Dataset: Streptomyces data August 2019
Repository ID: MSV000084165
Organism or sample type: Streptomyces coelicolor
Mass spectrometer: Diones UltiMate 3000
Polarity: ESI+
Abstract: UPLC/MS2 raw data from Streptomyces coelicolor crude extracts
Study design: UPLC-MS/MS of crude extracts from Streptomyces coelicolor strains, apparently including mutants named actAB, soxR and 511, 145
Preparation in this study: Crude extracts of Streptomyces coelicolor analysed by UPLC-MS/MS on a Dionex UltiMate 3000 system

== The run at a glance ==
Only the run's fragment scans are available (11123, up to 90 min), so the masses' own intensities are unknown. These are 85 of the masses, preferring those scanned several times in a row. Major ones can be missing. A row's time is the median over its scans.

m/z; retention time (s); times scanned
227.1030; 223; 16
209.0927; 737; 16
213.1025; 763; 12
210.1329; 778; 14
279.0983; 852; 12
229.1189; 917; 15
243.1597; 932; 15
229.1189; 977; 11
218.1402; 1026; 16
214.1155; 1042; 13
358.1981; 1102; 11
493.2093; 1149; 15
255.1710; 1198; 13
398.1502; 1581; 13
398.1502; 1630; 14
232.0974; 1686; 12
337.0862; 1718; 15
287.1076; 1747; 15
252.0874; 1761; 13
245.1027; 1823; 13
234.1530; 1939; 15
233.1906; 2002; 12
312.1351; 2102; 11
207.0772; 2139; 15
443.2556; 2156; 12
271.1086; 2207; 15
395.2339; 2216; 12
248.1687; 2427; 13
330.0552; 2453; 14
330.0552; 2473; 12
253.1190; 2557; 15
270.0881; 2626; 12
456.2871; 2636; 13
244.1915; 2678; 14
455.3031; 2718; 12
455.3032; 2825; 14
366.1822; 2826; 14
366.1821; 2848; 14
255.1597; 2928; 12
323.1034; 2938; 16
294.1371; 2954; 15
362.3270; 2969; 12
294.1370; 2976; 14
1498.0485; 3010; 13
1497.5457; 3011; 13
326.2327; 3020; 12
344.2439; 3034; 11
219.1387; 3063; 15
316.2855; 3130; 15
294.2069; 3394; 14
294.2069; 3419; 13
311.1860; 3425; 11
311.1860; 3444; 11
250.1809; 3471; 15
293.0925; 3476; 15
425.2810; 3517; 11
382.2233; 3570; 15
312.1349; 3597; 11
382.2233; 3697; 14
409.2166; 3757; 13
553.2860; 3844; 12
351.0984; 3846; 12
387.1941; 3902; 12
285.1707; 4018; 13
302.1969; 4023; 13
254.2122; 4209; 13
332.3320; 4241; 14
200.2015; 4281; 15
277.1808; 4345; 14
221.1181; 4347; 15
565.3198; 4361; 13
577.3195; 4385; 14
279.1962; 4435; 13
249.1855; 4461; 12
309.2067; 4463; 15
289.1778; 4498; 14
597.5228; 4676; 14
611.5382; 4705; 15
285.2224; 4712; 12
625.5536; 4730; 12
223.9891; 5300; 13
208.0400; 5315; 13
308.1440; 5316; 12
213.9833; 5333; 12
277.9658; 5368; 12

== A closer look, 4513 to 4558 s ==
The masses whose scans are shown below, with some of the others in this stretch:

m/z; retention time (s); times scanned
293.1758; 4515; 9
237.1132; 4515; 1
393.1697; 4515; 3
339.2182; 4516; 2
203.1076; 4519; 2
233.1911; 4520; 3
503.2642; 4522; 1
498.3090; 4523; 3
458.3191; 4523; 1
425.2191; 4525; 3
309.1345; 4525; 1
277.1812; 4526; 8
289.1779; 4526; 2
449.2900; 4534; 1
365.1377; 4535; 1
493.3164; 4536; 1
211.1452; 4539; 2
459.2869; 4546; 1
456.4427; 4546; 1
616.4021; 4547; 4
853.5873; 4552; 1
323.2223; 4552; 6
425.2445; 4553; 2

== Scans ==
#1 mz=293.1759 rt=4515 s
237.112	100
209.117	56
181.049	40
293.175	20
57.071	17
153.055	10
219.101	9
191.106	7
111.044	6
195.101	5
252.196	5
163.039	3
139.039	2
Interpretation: Ion C17H25O4+, likely [M+H]+ of C17H24O4; structure open. Confidence 0.83.

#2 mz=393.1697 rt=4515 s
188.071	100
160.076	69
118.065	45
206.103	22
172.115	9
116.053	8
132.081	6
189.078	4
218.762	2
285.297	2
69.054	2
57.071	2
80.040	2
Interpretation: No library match. Formula candidates: C16H29N2O7S+ 0.11. Small ions: 160.076 C10H10NO+, 132.081 C9H10N+, 118.065 C8H8N+.

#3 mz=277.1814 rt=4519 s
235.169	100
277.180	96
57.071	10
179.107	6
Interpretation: Tentatively (2,6-ditert-butyl-4-formylphenyl) acetate, CC(=O)Oc1c(C(C)(C)C)cc(C=O)cc1C(C)(C)C or a related isomer (C17H24O3, [M+H]+). Confidence 0.51.
Ranked candidates for C17H24O3 [M+H]+: (2,6-ditert-butyl-4-formylphenyl) acetate, CC(=O)Oc1c(C(C)(C)C)cc(C=O)cc1C(C)(C)C, p=34%; (2,4-ditert-butyl-6-formylphenyl) acetate, CC(=O)Oc1c(C=O)cc(C(C)(C)C)cc1C(C)(C)C, p=5%; (3,6-ditert-butyl-2-formylphenyl) acetate, CC(=O)Oc1c(C(C)(C)C)ccc(C(C)(C)C)c1C=O, p=3%; CC(=O)OC=C1C=C(C(C)(C)C)C(=O)C(C(C)(C)C)=C1, p=3%; other, p=55%

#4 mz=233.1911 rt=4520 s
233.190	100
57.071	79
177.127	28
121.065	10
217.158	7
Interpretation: Ion C16H25O+, likely [M+H]+ of C16H24O; structure open. Confidence 0.85.
Ranked candidates for C16H24O [M+H]+: 1-(3,5-ditert-butylphenyl)ethanone, CC(=O)c1cc(C(C)(C)C)cc(C(C)(C)C)c1, p=10%; 2,6-ditert-butyl-4-ethenylphenol, C=Cc1cc(C(C)(C)C)c(O)c(C(C)(C)C)c1, p=8%; other, p=82%

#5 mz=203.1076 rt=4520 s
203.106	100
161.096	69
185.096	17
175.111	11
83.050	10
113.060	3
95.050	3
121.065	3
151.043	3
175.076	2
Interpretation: Composition C13H15O2+; not identified further. Confidence 1.00.

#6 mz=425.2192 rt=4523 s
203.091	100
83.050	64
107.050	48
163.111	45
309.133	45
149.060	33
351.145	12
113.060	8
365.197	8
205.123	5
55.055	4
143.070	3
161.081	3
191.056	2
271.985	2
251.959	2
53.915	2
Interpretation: Ion C22H33O8+, likely [M+H]+ of C22H32O8; structure open. Confidence 0.82.
Ranked candidates for C22H32O8 [M+H]+: CC(=O)OCC(CO)(COC(C)=O)COC(=O)CCc1ccc(O)c(C(C)(C)C)c1 (in silico), p=14%; other, p=86%

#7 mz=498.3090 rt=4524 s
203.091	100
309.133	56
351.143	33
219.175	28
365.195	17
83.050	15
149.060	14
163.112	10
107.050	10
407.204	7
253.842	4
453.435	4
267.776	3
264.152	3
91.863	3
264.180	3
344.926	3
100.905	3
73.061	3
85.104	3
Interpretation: Ion formula probably C26H44NO8+. Confidence 0.66.
Ranked candidates for C26H40O8 [M+NH4]+: CC(=O)OCC(CO)(COC(C)=O)COC(=O)CCc1cc(C(C)(C)C)c(O)c(C(C)(C)C)c1 (in silico), p=11%; other, p=89%

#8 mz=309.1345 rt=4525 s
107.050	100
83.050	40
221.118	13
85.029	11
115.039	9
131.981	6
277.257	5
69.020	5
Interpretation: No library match. No formula scored well. Small ions: 115.039 C5H7O3+, 107.050 C7H7O+.

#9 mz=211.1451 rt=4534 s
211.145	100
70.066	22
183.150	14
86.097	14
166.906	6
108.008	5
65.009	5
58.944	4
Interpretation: Tentatively Cyclo(proline-leucine), CC(C)CC1NC(=O)C2CCCN2C1=O or a related isomer (C11H18N2O2, [M+H]+). Confidence 0.61.

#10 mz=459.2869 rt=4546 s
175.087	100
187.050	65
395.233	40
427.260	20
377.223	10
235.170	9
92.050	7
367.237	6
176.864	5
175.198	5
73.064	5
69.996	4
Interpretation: Ion C26H39N2O5+, likely [M+H]+ of C26H38N2O5; structure open. Confidence 0.83.

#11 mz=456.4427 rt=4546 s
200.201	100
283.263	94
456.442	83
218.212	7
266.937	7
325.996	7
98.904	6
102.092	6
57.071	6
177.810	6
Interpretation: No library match. Formula candidates: C28H58NO3+ 0.85. If right, neutral C28H57NO3, [M+H]+. Small ions: 102.092 C5H12NO+.

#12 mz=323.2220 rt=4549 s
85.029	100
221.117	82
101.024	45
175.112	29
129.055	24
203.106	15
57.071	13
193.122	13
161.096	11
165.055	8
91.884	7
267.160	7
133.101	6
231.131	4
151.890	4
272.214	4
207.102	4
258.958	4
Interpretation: Ion C19H31O4+, likely [M+H]+ of C19H30O4; structure open. Confidence 0.91.

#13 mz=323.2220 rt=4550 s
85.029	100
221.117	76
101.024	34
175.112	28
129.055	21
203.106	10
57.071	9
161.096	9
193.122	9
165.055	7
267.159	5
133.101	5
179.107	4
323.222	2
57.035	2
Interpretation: Ion C19H31O4+, likely [M+H]+ of C19H30O4; structure open. Confidence 0.92.

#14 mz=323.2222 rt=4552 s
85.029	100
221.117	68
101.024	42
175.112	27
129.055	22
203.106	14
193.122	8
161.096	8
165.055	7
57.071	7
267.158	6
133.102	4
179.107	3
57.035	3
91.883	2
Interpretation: Ion C19H31O4+, likely [M+H]+ of C19H30O4; structure open. Confidence 0.92.

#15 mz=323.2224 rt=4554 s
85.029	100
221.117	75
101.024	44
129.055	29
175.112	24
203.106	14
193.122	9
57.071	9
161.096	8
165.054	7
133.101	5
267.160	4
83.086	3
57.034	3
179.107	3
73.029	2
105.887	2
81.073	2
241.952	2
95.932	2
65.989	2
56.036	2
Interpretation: Ion C19H31O4+, likely [M+H]+ of C19H30O4; structure open. Confidence 0.92.

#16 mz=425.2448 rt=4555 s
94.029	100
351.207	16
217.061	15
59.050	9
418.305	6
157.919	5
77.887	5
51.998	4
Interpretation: Composition C25H33N2O4+; not identified further. Confidence 0.95.

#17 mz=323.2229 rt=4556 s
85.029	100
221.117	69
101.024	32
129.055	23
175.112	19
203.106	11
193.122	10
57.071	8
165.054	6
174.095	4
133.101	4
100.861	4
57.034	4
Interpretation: Ion C19H31O4+, likely [M+H]+ of C19H30O4; structure open. Confidence 0.92.

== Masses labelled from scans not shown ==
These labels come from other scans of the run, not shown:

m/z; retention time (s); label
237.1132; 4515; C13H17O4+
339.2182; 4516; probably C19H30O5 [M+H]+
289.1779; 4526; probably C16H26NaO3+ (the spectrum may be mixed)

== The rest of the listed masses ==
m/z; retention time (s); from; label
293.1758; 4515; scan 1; probably C17H24O4 [M+H]+
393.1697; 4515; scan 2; not assigned
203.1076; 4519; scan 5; C13H15O2+
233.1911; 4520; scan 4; probably C16H24O [M+H]+
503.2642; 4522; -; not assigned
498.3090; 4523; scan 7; tentatively C26H44NO8+
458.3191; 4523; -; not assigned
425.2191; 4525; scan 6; probably C22H32O8 [M+H]+
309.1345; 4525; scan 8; not assigned
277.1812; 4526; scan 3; tentatively (2,6-ditert-butyl-4-formylphenyl) acetate or an isomer, C17H24O3 [M+H]+, usually a lab contaminant
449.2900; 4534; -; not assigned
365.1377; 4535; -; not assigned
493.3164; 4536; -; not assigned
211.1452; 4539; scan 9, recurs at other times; tentatively Cyclo(proline-leucine) or an isomer, C11H18N2O2 [M+H]+ (perhaps background, or a peak's tail)
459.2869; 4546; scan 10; probably C26H38N2O5 [M+H]+
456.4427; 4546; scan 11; not assigned
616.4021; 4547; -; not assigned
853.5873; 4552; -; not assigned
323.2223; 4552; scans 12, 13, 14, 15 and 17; probably C19H30O4 [M+H]+
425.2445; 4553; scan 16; C25H33N2O4+